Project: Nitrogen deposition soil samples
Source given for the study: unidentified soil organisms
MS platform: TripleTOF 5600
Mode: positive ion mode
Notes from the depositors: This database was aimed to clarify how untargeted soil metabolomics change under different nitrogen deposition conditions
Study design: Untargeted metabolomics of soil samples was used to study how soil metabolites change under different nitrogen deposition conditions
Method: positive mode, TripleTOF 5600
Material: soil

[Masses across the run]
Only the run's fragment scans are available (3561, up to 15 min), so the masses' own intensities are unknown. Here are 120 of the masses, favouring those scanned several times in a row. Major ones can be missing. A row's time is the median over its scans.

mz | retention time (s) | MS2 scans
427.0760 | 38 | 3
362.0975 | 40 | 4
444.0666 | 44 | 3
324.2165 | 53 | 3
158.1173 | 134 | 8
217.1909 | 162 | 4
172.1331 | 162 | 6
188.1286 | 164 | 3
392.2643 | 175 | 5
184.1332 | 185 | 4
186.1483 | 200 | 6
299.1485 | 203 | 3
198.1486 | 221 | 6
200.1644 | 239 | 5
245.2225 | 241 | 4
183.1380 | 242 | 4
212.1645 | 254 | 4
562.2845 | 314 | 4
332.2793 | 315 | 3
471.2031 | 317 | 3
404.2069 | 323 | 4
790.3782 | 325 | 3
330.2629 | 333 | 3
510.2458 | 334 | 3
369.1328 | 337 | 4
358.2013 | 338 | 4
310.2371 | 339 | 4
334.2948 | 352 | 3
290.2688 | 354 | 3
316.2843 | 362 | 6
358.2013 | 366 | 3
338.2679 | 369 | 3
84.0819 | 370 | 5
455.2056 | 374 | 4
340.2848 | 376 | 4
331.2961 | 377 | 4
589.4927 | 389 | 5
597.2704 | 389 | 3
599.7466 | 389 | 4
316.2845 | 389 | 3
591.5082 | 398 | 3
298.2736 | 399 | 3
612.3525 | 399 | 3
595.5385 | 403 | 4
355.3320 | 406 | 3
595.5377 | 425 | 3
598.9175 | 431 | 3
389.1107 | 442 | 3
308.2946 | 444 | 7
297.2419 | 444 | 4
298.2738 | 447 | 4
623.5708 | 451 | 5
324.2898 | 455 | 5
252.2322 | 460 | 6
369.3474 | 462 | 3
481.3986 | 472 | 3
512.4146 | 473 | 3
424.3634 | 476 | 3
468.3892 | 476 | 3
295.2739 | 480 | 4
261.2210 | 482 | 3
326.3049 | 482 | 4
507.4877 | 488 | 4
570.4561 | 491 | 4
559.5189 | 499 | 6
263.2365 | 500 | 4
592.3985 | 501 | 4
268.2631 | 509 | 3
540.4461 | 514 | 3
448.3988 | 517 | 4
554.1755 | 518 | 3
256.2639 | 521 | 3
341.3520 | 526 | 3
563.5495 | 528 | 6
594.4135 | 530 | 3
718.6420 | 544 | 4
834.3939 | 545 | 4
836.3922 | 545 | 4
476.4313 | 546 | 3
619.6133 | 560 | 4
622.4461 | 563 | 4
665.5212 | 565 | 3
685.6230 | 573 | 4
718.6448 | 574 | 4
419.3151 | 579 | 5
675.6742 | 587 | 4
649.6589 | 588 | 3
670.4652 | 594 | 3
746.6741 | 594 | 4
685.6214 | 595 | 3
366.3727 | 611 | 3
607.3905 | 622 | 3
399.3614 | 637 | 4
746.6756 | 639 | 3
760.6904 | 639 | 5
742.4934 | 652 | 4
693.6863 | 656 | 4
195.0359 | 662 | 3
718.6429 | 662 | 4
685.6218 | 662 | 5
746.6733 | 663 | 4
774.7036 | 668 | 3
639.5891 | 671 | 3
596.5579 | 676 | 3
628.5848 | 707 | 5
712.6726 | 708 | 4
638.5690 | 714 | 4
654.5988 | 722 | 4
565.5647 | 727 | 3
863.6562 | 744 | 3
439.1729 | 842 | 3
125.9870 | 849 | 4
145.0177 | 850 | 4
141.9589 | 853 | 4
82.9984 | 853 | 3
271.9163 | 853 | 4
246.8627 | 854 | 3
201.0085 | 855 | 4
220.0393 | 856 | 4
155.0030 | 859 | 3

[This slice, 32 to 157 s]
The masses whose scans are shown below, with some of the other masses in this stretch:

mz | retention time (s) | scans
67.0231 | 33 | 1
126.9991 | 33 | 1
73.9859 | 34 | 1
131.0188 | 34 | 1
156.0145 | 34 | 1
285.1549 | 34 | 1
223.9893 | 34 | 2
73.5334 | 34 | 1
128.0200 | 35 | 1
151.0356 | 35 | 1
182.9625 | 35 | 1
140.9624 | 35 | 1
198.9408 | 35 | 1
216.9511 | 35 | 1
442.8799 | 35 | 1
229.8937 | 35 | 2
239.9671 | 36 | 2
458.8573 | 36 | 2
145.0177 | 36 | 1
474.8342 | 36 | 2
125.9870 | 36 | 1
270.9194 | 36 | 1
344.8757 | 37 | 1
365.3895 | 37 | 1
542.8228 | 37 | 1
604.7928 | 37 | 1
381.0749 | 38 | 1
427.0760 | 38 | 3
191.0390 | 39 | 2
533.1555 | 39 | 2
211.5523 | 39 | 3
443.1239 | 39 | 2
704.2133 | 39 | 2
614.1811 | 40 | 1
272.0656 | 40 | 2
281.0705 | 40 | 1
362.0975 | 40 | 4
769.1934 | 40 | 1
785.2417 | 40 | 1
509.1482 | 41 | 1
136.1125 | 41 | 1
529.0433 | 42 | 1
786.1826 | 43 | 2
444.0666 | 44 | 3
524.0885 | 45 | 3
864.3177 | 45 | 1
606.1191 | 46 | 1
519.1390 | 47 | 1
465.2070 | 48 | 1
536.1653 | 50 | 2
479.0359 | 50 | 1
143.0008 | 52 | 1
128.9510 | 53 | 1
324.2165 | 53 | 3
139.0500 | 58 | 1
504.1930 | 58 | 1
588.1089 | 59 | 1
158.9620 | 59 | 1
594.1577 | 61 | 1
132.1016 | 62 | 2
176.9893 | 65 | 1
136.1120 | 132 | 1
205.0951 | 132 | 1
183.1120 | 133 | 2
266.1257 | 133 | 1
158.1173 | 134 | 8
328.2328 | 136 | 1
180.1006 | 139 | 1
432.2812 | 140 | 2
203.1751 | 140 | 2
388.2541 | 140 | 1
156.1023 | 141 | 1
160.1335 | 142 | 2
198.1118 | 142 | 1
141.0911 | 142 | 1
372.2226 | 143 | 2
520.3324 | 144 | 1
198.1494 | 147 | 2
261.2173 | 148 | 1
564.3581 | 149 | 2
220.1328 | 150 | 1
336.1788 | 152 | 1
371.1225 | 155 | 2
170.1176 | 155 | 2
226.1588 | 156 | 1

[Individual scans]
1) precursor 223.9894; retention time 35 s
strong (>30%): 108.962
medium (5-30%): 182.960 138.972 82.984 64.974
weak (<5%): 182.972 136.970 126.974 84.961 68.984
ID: Likely inorganic or metal-containing ion. (p = 0.80)

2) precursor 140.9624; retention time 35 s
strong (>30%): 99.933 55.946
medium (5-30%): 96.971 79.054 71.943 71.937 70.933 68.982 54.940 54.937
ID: Likely inorganic or metal-containing ion. (p = 0.80)

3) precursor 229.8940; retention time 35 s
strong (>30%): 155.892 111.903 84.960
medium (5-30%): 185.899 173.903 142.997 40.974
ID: Likely inorganic or metal-containing ion. (p = 0.80)

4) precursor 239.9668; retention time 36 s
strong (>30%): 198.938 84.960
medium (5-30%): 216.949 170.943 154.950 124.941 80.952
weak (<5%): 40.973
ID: Likely inorganic or metal-containing ion. (p = 0.80)

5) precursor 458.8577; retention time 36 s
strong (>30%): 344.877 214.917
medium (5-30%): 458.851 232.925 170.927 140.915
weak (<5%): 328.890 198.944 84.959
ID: Likely inorganic or metal-containing ion. (p = 0.80)

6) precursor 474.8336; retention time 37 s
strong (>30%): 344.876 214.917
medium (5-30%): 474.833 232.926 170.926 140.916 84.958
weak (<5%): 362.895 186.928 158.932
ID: Likely inorganic or metal-containing ion. (p = 0.80)

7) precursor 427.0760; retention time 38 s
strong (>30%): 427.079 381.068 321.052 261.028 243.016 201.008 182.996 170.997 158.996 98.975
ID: Precursor loses CH2O2 to 381.068.

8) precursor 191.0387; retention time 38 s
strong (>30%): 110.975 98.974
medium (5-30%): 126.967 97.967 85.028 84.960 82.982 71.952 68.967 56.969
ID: Probably not a sample metabolite as such: calcium adduct ion, CaC6H14NOCl+. (p = 0.64)

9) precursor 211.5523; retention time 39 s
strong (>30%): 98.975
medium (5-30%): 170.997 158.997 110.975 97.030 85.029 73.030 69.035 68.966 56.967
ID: No confident match or formula.

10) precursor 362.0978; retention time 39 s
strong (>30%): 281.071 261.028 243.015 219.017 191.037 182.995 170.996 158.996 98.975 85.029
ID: Fragments with one fitting formula: 85.029 C4H5O2+.

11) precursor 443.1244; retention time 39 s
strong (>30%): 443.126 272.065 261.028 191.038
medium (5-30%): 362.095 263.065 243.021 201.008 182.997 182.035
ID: Precursor loses C6H12O6 to 263.065.

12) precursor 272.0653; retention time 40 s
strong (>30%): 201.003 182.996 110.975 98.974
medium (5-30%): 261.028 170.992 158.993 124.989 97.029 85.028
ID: No confident match or formula.

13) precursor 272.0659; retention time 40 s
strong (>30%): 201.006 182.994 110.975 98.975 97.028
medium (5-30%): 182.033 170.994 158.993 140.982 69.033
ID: No confident match or formula.

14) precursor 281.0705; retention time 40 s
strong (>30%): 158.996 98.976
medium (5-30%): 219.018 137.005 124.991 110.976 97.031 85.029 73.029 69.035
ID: Fragments with one fitting formula: 85.029 C4H5O2+, 73.029 C3H5O2+, 69.035 C4H5O+.

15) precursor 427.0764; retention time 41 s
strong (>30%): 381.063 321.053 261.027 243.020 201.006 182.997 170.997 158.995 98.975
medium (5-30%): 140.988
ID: Unknown.

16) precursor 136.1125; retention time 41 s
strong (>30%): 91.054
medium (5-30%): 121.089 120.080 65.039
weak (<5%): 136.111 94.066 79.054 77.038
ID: Ion formula C9H14N+; adduct and structure open. (p = 1.00). Class: Benzene and substituted derivatives.
Peak assignments: 65.039 C5H5+ | 77.038 C6H5+ | 79.054 C6H7+ | 91.054 C7H7+ | 120.080 C8H10N+ | 136.111 precursor

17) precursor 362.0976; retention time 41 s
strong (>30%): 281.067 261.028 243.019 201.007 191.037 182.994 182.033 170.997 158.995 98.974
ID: Precursor loses C6H12O6 to 182.033.

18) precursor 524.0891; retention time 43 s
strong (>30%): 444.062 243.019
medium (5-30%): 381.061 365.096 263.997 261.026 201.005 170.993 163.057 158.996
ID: Ranked ion formulas (unconfirmed): C22H22NO12S+, score 0.14.

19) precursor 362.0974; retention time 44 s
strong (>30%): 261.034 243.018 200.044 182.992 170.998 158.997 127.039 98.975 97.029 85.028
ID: Precursor loses C6H10O5 to 200.044.

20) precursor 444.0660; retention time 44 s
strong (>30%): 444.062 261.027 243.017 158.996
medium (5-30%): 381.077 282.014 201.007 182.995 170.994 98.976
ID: Precursor loses C6H10O5 to 282.014.

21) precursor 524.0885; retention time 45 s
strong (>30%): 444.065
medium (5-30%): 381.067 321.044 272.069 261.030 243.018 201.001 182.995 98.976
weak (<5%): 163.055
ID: Ranked ion formulas (unconfirmed): C22H22NO12S+, score 0.18.

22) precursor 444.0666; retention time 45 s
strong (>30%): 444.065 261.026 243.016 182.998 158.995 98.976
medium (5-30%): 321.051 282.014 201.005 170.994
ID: Precursor loses C6H10O5 to 282.014.

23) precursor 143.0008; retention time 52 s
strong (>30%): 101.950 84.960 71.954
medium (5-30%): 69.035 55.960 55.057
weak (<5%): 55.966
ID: Likely inorganic or metal-containing ion. (p = 0.80)

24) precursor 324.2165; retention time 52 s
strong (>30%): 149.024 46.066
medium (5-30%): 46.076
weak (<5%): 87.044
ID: Tentative composition C18H30NO4+. (p = 0.81). Class: Benzene and substituted derivatives.
Peak assignments: 46.066 C2H8N+ | 87.044 C4H7O2+ | 149.024 C8H5O3+

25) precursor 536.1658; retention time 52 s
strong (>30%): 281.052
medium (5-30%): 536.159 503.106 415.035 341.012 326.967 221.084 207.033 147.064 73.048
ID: Likely siloxane background ion. (p = 0.95)

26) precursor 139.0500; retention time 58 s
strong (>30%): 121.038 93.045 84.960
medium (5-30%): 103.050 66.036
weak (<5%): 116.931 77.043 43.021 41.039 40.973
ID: C6H7N2O2+; most likely C6H6N2O2 as [M+H]+. No structure assigned. (p = 0.94).
Peak assignments: 93.045 C5H5N2+ | 121.038 C6H5N2O+

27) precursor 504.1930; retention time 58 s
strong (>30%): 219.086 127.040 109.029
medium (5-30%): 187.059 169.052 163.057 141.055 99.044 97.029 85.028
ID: C18H34NO15+; most likely C18H30O15 as [M+NH4]+. No structure assigned. (p = 0.95).
Peak assignments: 85.028 C4H5O2+ | 97.029 C5H5O2+ | 99.044 C5H7O2+ | 109.029 C6H5O2+ | 127.040 C6H7O3+ | 141.055 C7H9O3+ | 187.059 C8H11O5+ | 219.086 C9H15O6+

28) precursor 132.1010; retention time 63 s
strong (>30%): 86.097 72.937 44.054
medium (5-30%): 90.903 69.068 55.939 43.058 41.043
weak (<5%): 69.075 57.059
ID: C6H14NO2+; most likely C6H13NO2 as [M+H]+. No structure assigned. Some main peaks are unassigned, so the spectrum may be mixed.

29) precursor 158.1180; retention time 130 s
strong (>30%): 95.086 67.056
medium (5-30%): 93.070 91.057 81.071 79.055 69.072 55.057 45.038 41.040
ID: Tentative composition C8H16NO2+. This ion alone may not settle the call. (p = 0.52).
Peak assignments: 69.072 C5H9+ | 79.055 C6H7+ | 81.071 C6H9+ | 93.070 C7H9+ | 95.086 C7H11+

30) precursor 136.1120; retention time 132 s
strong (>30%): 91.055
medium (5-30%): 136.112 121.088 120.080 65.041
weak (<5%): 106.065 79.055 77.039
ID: Ion formula C9H14N+; adduct and structure open. (p = 1.00). Class: Benzene and substituted derivatives.
Peak assignments: 91.055 C7H7+ | 120.080 C8H10N+ | 136.112 precursor

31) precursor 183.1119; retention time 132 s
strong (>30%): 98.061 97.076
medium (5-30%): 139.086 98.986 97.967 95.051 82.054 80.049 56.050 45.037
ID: Ion formula C9H15N2O2+; adduct and structure open. (p = 0.99).
Peak assignments: 56.050 C3H6N+ | 80.049 C5H6N+ | 97.076 C5H9N2+ | 98.061 C5H8NO+ | 139.086 C7H11N2O+

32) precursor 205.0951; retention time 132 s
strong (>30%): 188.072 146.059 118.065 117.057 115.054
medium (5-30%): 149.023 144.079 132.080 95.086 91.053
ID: [M+H]+ of C11H12N2O2. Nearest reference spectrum Tryptophan, NC(Cc1c[nH]c2ccccc12)C(=O)O; the fit is partial, so an isomer is as likely. Compound class: Indoles and derivatives.
Peak assignments: 91.053 C7H7+ | 115.054 C9H7+ | 118.065 C8H8N+ | 132.080 C9H10N+ | 146.059 C9H8NO+ | 188.072 C11H10NO2+

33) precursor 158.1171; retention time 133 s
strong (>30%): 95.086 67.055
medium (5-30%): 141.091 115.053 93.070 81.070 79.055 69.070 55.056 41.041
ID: Ion formula C8H16NO2+; adduct and structure open. (p = 1.00). Class: Oxanes.
Peak assignments: 55.056 C4H7+ | 67.055 C5H7+ | 69.070 C5H9+ | 79.055 C6H7+ | 81.070 C6H9+ | 93.070 C7H9+ | 95.086 C7H11+ | 141.091 C8H13O2+

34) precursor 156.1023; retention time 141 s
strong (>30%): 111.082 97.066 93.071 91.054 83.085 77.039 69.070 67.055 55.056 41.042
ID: C8H14NO2+; most likely C8H13NO2 as [M+H]+. No structure assigned. (p = 0.92).
Peak assignments: 67.055 C5H7+ | 69.070 C5H9+ | 77.039 C6H5+ | 83.085 C6H11+ | 91.054 C7H7+ | 93.071 C7H9+ | 97.066 C6H9O+ | 111.082 C7H11O+
Chance of each structure for C8H13NO2 [M+H]+: Bemegride, CCC1(C)CC(=O)NC(=O)C1 11% | none of these 89%

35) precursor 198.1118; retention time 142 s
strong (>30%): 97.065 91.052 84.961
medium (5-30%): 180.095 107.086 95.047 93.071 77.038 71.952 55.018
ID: Ion formula C10H16NO3+; adduct and structure open. (p = 0.92).
Peak assignments: 55.018 C3H3O+ | 77.038 C6H5+ | 93.071 C7H9+ | 97.065 C6H9O+ | 107.086 C8H11+

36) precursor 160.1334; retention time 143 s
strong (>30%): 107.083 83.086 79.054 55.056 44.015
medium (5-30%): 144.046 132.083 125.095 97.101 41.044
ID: Ion formula C8H18NO2+; adduct and structure open. Some main peaks are unassigned, so the spectrum may be mixed.

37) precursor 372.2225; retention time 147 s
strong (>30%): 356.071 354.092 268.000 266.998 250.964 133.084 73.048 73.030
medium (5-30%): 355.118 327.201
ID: Tentative composition C15H34NO9+. A better scan would help confirm this. Some main peaks are unassigned, so the spectrum may be mixed.

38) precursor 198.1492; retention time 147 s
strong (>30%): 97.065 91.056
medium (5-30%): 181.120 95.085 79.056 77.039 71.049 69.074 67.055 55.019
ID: Tentative composition C11H20NO2+. (p = 0.87).
Peak assignments: 55.019 C3H3O+ | 67.055 C5H7+ | 71.049 C4H7O+ | 77.039 C6H5+ | 79.056 C6H7+ | 95.085 C7H11+ | 97.065 C6H9O+

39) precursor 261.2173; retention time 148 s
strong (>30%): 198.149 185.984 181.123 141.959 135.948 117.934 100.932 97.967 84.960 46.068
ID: No confident match or formula.

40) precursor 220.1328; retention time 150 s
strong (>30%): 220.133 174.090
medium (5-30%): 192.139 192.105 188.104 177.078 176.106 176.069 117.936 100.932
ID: C13H18NO2+; most likely C13H17NO2 as [M+H]+. No structure assigned. (p = 0.92).
Peak assignments: 174.090 C11H12NO+ | 176.069 C10H10NO2+ | 176.106 C11H14NO+ | 192.139 C12H18NO+ | 220.133 precursor

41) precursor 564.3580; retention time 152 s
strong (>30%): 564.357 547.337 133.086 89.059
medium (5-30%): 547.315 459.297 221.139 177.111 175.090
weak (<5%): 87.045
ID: Formula C24H50O13, ion [M+NH4]+. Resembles dodecaethylene glycol (OCCOCCOCCOCCOCCOCCOCCOCCOCCOCCOCCOCCO) but not peak for peak; possibly an isomer. (Organic oxygen compounds / Organooxygen compounds).
Peak assignments: 87.045 C4H7O2+ | 89.059 C4H9O2+ | 133.086 C6H13O3+ | 177.111 C8H17O4+ | 221.139 C10H21O5+ | 547.337 C24H51O13+ | 564.357 precursor

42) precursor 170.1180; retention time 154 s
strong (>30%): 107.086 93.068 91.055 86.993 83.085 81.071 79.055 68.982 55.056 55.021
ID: C9H16NO2+; most likely C9H15NO2 as [M+H]+. No structure assigned. Some main peaks are unassigned, so the spectrum may be mixed.

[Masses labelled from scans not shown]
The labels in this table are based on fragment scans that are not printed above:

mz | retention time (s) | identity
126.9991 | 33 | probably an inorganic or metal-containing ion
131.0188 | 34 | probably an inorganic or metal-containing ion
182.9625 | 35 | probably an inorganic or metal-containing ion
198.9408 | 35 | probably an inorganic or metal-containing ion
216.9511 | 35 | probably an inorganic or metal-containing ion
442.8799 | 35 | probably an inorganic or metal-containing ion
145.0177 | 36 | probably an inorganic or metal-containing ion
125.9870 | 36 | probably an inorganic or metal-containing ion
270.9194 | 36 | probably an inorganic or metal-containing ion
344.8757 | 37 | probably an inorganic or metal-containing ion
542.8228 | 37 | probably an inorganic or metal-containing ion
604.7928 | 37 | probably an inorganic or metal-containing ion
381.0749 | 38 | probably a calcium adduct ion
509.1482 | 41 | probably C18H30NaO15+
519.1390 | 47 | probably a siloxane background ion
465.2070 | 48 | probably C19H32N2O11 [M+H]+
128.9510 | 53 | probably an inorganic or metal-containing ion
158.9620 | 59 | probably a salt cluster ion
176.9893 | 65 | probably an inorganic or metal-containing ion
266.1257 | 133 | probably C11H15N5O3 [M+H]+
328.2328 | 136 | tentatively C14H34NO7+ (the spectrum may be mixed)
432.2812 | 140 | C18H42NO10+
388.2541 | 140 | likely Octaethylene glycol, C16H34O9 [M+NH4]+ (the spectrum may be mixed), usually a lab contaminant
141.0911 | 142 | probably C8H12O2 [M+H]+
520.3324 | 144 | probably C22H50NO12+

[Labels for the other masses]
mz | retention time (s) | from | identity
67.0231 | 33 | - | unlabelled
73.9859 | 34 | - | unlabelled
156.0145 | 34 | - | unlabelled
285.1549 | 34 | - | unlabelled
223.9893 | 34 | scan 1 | probably an inorganic or metal-containing ion
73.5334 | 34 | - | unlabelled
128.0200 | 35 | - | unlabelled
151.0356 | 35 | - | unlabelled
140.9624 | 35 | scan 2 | probably an inorganic or metal-containing ion
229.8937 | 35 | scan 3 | probably an inorganic or metal-containing ion
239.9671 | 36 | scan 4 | probably an inorganic or metal-containing ion
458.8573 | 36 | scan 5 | probably an inorganic or metal-containing ion
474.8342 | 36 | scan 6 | probably an inorganic or metal-containing ion
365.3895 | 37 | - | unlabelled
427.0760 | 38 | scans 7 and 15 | unlabelled
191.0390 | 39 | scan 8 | probably a calcium adduct ion
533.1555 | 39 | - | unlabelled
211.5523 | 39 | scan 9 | unlabelled
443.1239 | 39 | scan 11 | unlabelled
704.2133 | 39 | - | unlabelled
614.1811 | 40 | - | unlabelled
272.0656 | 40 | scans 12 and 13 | unlabelled
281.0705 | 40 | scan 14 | unlabelled
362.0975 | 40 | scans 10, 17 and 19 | unlabelled
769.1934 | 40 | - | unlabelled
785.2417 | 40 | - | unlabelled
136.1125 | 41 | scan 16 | C9H14N+
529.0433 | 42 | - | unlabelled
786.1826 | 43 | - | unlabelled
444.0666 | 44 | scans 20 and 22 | unlabelled
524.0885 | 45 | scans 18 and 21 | unlabelled
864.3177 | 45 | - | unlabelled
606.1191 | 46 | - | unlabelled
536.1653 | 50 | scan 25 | probably a siloxane background ion
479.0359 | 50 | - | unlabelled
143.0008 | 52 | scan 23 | probably an inorganic or metal-containing ion
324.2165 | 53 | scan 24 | tentatively C18H30NO4+
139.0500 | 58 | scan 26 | probably C6H6N2O2 [M+H]+
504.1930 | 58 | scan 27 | probably C18H30O15 [M+NH4]+
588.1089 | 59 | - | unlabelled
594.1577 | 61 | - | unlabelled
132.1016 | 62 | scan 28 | probably C6H13NO2 [M+H]+ (the spectrum may be mixed)
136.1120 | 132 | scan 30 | C9H14N+
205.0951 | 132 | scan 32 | tentatively Tryptophan or an isomer, C11H12N2O2 [M+H]+
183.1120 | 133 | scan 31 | C9H15N2O2+
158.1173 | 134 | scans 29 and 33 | tentatively C8H16NO2+
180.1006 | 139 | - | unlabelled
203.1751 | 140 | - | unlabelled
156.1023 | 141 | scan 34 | probably C8H13NO2 [M+H]+
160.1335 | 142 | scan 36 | probably C8H18NO2+ (the spectrum may be mixed)
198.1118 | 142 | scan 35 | C10H16NO3+
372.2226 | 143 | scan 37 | tentatively C15H34NO9+ (the spectrum may be mixed)
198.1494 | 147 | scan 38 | tentatively C11H20NO2+
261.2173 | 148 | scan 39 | unlabelled
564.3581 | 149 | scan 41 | tentatively dodecaethylene glycol or an isomer, C24H50O13 [M+NH4]+, usually a lab contaminant
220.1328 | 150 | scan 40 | probably C13H17NO2 [M+H]+
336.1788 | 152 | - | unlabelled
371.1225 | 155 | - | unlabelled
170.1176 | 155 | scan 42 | probably C9H15NO2 [M+H]+ (the spectrum may be mixed)
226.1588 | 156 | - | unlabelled